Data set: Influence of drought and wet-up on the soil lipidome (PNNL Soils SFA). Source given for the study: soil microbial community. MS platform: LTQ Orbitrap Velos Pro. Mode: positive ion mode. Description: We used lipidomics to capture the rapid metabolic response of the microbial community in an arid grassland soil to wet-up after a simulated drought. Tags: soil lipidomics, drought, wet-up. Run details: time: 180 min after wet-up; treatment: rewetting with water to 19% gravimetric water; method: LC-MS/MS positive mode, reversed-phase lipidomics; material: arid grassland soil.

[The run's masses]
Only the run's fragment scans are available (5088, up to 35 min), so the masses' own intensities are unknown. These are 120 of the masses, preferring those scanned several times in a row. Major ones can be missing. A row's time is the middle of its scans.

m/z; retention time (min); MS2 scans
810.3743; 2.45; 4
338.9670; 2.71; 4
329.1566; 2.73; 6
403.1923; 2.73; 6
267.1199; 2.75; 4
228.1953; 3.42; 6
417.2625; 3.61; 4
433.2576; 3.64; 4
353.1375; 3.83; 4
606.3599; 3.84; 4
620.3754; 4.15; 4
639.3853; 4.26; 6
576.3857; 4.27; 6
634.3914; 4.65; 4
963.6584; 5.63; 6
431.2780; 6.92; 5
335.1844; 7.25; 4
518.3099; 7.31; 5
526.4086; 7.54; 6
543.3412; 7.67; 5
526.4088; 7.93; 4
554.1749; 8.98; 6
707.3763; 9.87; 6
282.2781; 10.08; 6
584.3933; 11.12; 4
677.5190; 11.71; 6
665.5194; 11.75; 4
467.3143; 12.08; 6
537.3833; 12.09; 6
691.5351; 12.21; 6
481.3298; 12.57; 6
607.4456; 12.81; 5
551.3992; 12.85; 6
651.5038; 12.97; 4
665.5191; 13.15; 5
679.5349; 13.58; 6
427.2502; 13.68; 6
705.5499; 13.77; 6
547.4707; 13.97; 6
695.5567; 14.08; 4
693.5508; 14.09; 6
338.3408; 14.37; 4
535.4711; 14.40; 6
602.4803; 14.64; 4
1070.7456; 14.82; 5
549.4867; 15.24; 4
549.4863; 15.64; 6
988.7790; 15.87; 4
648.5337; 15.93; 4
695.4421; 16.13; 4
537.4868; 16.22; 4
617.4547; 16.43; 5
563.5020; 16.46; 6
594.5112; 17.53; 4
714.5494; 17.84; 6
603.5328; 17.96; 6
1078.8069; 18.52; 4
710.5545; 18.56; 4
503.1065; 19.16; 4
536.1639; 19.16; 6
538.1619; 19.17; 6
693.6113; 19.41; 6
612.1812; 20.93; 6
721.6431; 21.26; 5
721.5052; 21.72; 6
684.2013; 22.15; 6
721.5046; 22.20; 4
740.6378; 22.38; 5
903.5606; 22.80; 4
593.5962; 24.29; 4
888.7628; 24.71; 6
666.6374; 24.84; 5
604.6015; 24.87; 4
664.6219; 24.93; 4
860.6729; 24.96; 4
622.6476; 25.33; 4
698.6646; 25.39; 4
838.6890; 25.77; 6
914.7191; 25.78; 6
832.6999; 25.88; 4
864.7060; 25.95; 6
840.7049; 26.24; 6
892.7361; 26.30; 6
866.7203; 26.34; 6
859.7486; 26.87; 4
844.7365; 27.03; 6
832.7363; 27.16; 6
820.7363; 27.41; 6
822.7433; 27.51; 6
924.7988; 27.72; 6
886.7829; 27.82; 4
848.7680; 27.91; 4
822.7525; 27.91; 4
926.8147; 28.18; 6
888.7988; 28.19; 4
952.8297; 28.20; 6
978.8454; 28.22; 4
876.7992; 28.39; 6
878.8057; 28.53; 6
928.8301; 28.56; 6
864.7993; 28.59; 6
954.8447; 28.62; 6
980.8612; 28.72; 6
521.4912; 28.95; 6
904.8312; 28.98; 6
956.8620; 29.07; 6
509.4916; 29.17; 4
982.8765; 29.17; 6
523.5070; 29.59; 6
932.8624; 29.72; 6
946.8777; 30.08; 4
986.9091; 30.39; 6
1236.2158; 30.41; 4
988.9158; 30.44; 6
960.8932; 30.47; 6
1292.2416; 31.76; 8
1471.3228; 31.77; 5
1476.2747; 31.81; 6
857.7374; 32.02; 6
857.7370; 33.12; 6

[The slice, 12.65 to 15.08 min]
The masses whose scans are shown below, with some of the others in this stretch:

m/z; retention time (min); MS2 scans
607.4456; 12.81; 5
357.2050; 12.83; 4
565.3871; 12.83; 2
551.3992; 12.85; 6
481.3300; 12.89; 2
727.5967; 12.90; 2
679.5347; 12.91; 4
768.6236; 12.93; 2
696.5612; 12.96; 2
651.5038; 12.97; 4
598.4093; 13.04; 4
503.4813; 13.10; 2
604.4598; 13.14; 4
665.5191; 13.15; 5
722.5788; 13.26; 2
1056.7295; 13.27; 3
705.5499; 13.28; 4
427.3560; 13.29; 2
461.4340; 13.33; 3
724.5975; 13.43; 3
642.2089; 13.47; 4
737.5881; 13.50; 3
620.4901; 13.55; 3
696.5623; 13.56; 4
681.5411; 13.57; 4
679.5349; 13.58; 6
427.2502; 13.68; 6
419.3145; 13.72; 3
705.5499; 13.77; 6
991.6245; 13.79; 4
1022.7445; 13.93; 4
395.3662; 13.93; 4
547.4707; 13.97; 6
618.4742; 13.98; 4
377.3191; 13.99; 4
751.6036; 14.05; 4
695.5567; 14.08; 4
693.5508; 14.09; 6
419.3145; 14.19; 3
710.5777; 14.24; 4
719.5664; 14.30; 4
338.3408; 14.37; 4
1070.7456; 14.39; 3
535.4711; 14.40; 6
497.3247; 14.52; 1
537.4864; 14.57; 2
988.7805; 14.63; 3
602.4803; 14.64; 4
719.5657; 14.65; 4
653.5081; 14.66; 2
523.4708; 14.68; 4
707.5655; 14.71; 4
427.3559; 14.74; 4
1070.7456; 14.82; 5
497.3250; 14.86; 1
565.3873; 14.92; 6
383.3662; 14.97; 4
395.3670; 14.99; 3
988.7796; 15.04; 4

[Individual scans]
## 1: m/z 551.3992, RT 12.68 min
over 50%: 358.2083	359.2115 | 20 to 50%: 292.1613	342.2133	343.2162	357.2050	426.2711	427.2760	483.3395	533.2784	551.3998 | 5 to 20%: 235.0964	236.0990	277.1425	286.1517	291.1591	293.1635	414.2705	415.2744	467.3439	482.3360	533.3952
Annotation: Ion formula probably C36H53O4+. The selected precursor is its M+2 isotope peak.

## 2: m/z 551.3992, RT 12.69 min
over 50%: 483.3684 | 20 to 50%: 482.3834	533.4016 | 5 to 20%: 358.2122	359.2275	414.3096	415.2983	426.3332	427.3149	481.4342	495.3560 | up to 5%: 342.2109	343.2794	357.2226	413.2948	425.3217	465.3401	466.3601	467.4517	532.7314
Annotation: Ion formula probably C36H53O4+. The selected precursor is its M+2 isotope peak.

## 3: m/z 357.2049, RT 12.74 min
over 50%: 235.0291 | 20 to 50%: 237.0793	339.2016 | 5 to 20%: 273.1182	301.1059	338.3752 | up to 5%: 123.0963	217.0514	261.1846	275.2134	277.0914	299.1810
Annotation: Composition C22H29O4+; not identified further. A better scan would help confirm this. Much of the strong signal is not assigned to this ion.

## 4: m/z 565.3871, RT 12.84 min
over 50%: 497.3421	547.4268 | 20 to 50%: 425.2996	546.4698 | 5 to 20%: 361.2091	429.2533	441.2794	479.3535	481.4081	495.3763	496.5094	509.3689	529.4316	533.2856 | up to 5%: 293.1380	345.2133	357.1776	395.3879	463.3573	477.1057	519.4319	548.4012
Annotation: Composition C36H53O5+; not identified further. A better scan would help confirm this. Much of the strong signal is not assigned to this ion.

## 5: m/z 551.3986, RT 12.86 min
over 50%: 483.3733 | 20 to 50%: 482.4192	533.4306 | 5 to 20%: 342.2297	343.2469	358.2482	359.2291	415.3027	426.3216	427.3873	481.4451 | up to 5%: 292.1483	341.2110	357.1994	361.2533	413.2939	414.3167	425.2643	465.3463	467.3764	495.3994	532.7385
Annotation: Ion formula probably C36H53O4+. The selected precursor is its M+2 isotope peak.

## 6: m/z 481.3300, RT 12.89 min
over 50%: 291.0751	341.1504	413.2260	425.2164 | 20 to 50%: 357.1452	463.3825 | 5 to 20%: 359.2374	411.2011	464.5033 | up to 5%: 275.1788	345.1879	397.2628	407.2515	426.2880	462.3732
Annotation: Ion formula probably C31H45O4+. A better scan would help confirm this. Much of the strong signal is not assigned to this ion.

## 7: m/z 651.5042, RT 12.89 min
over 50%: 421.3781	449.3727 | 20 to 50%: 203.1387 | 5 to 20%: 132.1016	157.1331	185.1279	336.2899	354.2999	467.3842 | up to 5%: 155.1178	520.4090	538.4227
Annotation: Low-mass fragments fit 157.1331 C8H17N2O+, 132.1016 C6H14NO2+.

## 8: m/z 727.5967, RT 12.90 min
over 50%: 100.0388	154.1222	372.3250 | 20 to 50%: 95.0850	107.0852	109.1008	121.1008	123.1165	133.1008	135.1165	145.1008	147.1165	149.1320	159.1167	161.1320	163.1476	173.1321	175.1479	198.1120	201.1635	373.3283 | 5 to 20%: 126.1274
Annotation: Ranked ion formulas (unconfirmed): C45H79N2O5+, score 0.28. Low-mass fragments fit 173.1321 C13H17+, 163.1476 C12H19+, 161.1320 C12H17+, 159.1167 C12H15+, 154.1222 C9H16NO+, 149.1320 C11H17+, 147.1165 C11H15+, 145.1008 C11H13+, 135.1165 C10H15+, 133.1008 C10H13+, 126.1274 C8H16N+, 123.1165 C9H15+, 121.1008 C9H13+, 109.1008 C8H13+, 107.0852 C8H11+, 100.0388 C4H6NO2+, 95.0850 C7H11+.

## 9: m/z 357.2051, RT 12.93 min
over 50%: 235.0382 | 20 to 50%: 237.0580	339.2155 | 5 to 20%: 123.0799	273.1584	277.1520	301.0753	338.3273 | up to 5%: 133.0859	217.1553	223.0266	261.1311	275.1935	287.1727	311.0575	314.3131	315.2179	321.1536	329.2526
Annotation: Composition C22H29O4+; not identified further. A better scan would help confirm this. Much of the strong signal is not assigned to this ion.

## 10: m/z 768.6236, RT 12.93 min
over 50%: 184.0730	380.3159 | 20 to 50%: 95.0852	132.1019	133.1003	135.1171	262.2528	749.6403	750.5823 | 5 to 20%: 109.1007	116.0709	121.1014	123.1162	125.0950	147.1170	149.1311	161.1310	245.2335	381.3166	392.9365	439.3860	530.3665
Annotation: Probably PE O-40:2, C45H88NO7P, as [M+H-H2O]+.
Annotated peaks:
95.0852 = C7H11+
109.1007 = C8H13+
116.0709 = C5H10NO2+
121.1014 = C9H13+
123.1162 = C9H15+
125.0950 = C8H13O+
132.1019 = C6H14NO2+
133.1003 = C10H13+
135.1171 = C10H15+
147.1170 = C11H15+
184.0730 = C5H15NO4P+
262.2528 = C18H32N+
380.3159 = C23H42NO3+

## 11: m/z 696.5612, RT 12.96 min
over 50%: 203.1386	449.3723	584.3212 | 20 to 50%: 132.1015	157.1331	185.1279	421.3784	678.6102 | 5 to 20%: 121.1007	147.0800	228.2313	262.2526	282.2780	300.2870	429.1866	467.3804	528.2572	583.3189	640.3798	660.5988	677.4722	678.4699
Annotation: Low-mass fragments fit 157.1331 C8H17N2O+, 132.1015 C6H14NO2+, 121.1007 C9H13+.

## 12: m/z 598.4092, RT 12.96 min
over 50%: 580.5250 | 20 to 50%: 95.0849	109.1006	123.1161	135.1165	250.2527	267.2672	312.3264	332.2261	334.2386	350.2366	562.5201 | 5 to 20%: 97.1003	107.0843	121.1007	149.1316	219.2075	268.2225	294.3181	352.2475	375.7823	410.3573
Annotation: Ion formula probably C36H56NO6+.

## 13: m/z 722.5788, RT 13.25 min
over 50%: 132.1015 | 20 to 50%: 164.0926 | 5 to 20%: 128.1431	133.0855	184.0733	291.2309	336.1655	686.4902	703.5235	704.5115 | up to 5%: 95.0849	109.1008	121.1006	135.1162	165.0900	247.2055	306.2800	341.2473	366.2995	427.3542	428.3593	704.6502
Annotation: Low-mass fragments fit 164.0926 C7H10N5+, 133.0855 C6H13O3+, 132.1015 C6H14NO2+, 128.1431 C8H18N+.

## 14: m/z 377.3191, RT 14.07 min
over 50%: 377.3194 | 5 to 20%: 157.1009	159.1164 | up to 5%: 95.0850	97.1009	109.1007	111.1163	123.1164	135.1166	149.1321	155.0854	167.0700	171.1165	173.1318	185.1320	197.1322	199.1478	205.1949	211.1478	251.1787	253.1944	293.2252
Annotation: Composition C28H41+; not identified further.
Chance of each structure for C28H44O2 [M+H-2H2O]+:
CC1=C(C=CC2=CCCC3(C)C2CCC3C(C)C=CC(C)C(C)C)CC(O)CC1O: 6%
CC(C)C(C)C=CC(C)C1CCC2C3=C(CCC21C)C1(C)CCC(O)CC1(O)C=C3 (in silico): 5%
other: 89%
Annotated peaks:
95.0850 = C7H11+
97.1009 = C7H13+
109.1007 = C8H13+
111.1163 = C8H15+
123.1164 = C9H15+
135.1166 = C10H15+
149.1321 = C11H17+
155.0854 = C12H11+
157.1009 = C12H13+
159.1164 = C12H15+
171.1165 = C13H15+
173.1318 = C13H17+
185.1320 = C14H17+ (C14H24 lost)
197.1322 = C15H17+ (C13H24 lost)
199.1478 = C15H19+ (C13H22 lost)
211.1478 = C16H19+ (C12H22 lost)
251.1787 = C19H23+ (C9H18 lost)
253.1944 = C19H25+ (C9H16 lost)
293.2252 = C22H29+ (C6H12 lost)
377.3194 = precursor

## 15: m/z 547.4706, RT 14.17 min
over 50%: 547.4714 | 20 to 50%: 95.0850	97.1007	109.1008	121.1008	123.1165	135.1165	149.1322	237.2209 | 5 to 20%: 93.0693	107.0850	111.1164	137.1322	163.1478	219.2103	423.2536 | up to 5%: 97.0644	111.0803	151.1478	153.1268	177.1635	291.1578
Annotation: Composition C35H63O4+; not identified further. Class: Glycerolipids.
Annotated peaks:
93.0693 = C7H9+
95.0850 = C7H11+
97.0644 = C6H9O+
97.1007 = C7H13+
107.0850 = C8H11+
109.1008 = C8H13+
111.0803 = C7H11O+
111.1164 = C8H15+
121.1008 = C9H13+
123.1165 = C9H15+
135.1165 = C10H15+
137.1322 = C10H17+
149.1322 = C11H17+
151.1478 = C11H19+
153.1268 = C10H17O+
163.1478 = C12H19+
177.1635 = C13H21+
219.2103 = C16H27+
237.2209 = C16H29O+
547.4714 = precursor

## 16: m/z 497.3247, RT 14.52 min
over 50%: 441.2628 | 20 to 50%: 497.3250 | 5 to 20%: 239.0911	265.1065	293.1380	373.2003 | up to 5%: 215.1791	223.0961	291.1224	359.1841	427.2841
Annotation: The ion is best explained as C31H45O5+.
Annotated peaks:
239.0911 = C12H15O5+
265.1065 = C14H17O5+
293.1380 = C16H21O5+
373.2003 = C22H29O5+ (C9H16 lost)
441.2628 = C27H37O5+ (C4H8 lost)
497.3250 = precursor

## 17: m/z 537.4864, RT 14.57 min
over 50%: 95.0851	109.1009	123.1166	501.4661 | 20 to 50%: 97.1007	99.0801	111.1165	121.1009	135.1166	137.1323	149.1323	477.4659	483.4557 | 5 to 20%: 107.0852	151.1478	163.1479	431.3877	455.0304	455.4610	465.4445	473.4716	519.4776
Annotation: Composition C34H65O4+; not identified further.
Annotated peaks:
95.0851 = C7H11+
97.1007 = C7H13+
99.0801 = C6H11O+
107.0852 = C8H11+
109.1009 = C8H13+
111.1165 = C8H15+
121.1009 = C9H13+
123.1166 = C9H15+
135.1166 = C10H15+
137.1323 = C10H17+
149.1323 = C11H17+
151.1478 = C11H19+
163.1479 = C12H19+
455.4610 = C33H59+
465.4445 = C34H57+
473.4716 = C33H61O+ (CH2O2 + H2O lost)
477.4659 = C32H61O2+ (C2H4O2 lost)
483.4557 = C34H59O+ (3 H2O lost)
501.4661 = C34H61O2+ (2 H2O lost)
519.4776 = C34H63O3+ (H2O lost)

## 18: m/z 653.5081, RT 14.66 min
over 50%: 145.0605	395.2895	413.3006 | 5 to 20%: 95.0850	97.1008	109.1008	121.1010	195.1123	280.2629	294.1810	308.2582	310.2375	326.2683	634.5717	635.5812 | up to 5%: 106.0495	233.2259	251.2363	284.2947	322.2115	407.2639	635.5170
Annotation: C37H69N2O7+; most likely C37H68N2O7 as [M+H]+. No structure assigned. Class: Carboxylic acids and derivatives.
Chance of each structure for C37H68N2O7 [M+H]+:
CC(C)CCCCCCCC=CCCC(=O)OC(CCCCCCCCCCCC(C)C)CC(=O)NCC(=O)NC(CO)C(=O)O: 46%
CCCCCC=CCCCCCCCC(=O)OC(CCCCCCCC)CCCCCCCC(=O)NCC(=O)NC(CO)C(=O)O: 9%
other: 45%
Annotated peaks:
95.0850 = C7H11+
97.1008 = C7H13+
106.0495 = C3H8NO3+
109.1008 = C8H13+
121.1010 = C9H13+
145.0605 = C5H9N2O3+
195.1123 = C10H15N2O2+
233.2259 = C17H29+
251.2363 = C17H31O+
280.2629 = C18H34NO+
284.2947 = C18H38NO+
294.1810 = C17H26O4+•
308.2582 = C19H34NO2+
310.2375 = C18H32NO3+
326.2683 = C19H36NO3+
395.2895 = C22H39N2O4+
413.3006 = C22H41N2O5+

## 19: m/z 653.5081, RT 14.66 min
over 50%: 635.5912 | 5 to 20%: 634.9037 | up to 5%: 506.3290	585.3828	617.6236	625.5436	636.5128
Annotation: Composition C37H69N2O7+; not identified further. A better scan would help confirm this. Much of the strong signal is not assigned to this ion.

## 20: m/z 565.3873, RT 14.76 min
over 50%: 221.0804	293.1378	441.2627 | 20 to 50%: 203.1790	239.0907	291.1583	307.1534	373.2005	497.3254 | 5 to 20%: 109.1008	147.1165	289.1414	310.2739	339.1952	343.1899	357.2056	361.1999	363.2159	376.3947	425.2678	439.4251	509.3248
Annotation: Ion formula probably C36H53O5+.
Annotated peaks:
109.1008 = C8H13+
147.1165 = C11H15+
203.1790 = C15H23+
221.0804 = C12H13O4+
239.0907 = C12H15O5+
291.1583 = C17H23O4+
293.1378 = C16H21O5+
307.1534 = C17H23O5+
339.1952 = C22H27O3+
343.1899 = C21H27O4+
357.2056 = C22H29O4+
361.1999 = C21H29O5+
363.2159 = C21H31O5+
373.2005 = C22H29O5+ (C14H24 lost)
425.2678 = C27H37O4+ (C9H16O lost)
441.2627 = C27H37O5+ (C9H16 lost)
497.3254 = C31H45O5+ (C5H8 lost)
509.3248 = C32H45O5+ (C4H8 lost)

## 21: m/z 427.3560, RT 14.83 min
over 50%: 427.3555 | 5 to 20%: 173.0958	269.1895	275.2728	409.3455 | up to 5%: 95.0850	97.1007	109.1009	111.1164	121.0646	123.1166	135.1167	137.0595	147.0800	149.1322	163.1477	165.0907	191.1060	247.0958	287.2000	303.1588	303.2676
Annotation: Composition C29H47O2+; not identified further. Class: Steroids and steroid derivatives.
Annotated peaks:
95.0850 = C7H11+
97.1007 = C7H13+
109.1009 = C8H13+
111.1164 = C8H15+
121.0646 = C8H9O+
123.1166 = C9H15+
135.1167 = C10H15+
137.0595 = C8H9O2+
147.0800 = C10H11O+
149.1322 = C11H17+
163.1477 = C12H19+
165.0907 = C10H13O2+
173.0958 = C12H13O+
191.1060 = C12H15O2+
269.1895 = C19H25O+ (C10H22O lost)
275.2728 = C20H35+ (C9H12O2 lost)
287.2000 = C19H27O2+ (C10H20 lost)
303.2676 = C21H35O+ (C8H12O lost)
409.3455 = C29H45O+ (H2O lost)
427.3555 = precursor

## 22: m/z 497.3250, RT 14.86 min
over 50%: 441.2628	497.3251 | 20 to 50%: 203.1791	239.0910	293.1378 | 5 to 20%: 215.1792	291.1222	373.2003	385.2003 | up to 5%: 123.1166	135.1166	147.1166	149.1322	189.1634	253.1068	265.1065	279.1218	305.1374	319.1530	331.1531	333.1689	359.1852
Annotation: The ion is best explained as C31H45O5+.
Annotated peaks:
203.1791 = C15H23+
215.1792 = C16H23+
239.0910 = C12H15O5+
265.1065 = C14H17O5+
291.1222 = C16H19O5+
293.1378 = C16H21O5+
373.2003 = C22H29O5+ (C9H16 lost)
385.2003 = C23H29O5+ (C8H16 lost)
441.2628 = C27H37O5+ (C4H8 lost)
497.3251 = precursor

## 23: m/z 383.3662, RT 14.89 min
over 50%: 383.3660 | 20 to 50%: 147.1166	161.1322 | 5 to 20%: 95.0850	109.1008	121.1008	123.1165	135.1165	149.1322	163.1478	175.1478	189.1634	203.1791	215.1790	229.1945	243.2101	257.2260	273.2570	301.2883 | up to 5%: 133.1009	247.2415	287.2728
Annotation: Composition C28H47+; not identified further.
Annotated peaks:
95.0850 = C7H11+
109.1008 = C8H13+
121.1008 = C9H13+
123.1165 = C9H15+
133.1009 = C10H13+
135.1165 = C10H15+
147.1166 = C11H15+
149.1322 = C11H17+
161.1322 = C12H17+
163.1478 = C12H19+
175.1478 = C13H19+
189.1634 = C14H21+ (C14H26 lost)
203.1791 = C15H23+ (C13H24 lost)
215.1790 = C16H23+ (C12H24 lost)
229.1945 = C17H25+ (C11H22 lost)
243.2101 = C18H27+ (C10H20 lost)
247.2415 = C18H31+ (C10H16 lost)
257.2260 = C19H29+ (C9H18 lost)
273.2570 = C20H33+ (C8H14 lost)
287.2728 = C21H35+ (C7H12 lost)
301.2883 = C22H37+ (C6H10 lost)
383.3660 = precursor

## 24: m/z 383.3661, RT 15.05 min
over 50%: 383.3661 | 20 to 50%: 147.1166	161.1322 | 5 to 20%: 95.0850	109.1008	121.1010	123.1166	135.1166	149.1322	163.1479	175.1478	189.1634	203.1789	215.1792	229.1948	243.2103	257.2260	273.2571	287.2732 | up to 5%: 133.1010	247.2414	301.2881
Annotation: Composition C28H47+; not identified further. Class: Steroids and steroid derivatives.
Annotated peaks:
95.0850 = C7H11+
109.1008 = C8H13+
121.1010 = C9H13+
123.1166 = C9H15+
133.1010 = C10H13+
135.1166 = C10H15+
147.1166 = C11H15+
149.1322 = C11H17+
161.1322 = C12H17+
163.1479 = C12H19+
175.1478 = C13H19+
189.1634 = C14H21+ (C14H26 lost)
203.1789 = C15H23+ (C13H24 lost)
215.1792 = C16H23+ (C12H24 lost)
229.1948 = C17H25+ (C11H22 lost)
243.2103 = C18H27+ (C10H20 lost)
247.2414 = C18H31+ (C10H16 lost)
257.2260 = C19H29+ (C9H18 lost)
273.2571 = C20H33+ (C8H14 lost)
287.2732 = C21H35+ (C7H12 lost)
301.2881 = C22H37+ (C6H10 lost)
383.3661 = precursor

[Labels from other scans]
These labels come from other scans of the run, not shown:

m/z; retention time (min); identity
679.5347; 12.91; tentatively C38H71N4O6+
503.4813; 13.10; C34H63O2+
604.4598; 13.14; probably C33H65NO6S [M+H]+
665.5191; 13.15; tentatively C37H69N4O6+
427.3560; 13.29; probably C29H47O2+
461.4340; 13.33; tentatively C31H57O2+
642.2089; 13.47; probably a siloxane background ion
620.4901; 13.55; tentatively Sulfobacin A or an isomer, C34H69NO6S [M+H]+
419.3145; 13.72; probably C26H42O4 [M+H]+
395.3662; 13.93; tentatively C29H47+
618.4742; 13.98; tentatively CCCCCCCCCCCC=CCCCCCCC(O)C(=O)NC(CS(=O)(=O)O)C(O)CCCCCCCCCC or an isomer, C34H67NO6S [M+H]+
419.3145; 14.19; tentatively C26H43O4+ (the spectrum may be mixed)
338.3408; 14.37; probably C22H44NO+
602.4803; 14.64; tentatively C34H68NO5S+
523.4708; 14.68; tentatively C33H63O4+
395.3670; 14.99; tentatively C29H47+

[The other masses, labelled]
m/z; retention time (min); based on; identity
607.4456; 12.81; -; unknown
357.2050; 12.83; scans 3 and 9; probably C22H29O4+ (the spectrum may be mixed)
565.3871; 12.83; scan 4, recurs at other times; probably C36H53O5+ (the spectrum may be mixed) (perhaps background, or a peak's tail)
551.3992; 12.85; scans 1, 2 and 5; perhaps an isotope peak of C36H53O4+
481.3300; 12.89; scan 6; tentatively C31H45O4+ (the spectrum may be mixed)
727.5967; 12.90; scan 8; unknown
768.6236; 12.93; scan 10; likely PE O-40:2, C45H88NO7P [M+H-H2O]+
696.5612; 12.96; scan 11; unknown
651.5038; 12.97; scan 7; unknown
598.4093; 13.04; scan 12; tentatively C36H56NO6+
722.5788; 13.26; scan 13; unknown
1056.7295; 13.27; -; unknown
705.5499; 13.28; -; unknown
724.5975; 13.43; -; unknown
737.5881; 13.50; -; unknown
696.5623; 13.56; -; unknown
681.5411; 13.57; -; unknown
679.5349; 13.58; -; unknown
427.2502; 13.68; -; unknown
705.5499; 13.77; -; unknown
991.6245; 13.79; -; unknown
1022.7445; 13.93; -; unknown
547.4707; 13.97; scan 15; C35H63O4+
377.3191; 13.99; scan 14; C28H41+
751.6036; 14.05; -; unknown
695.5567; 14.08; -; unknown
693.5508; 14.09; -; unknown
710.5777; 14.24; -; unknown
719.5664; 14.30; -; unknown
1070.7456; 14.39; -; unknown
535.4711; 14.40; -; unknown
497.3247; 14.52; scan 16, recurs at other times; C31H45O5+ (perhaps background, or a peak's tail)
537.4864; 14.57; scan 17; C34H65O4+
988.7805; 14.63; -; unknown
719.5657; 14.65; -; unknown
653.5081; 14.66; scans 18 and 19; probably C37H68N2O7 [M+H]+
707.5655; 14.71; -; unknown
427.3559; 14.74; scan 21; C29H47O2+
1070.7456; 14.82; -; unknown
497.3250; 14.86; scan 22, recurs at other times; C31H45O5+ (perhaps background, or a peak's tail)
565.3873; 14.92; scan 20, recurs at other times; tentatively C36H53O5+ (perhaps background, or a peak's tail)
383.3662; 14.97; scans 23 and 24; C28H47+
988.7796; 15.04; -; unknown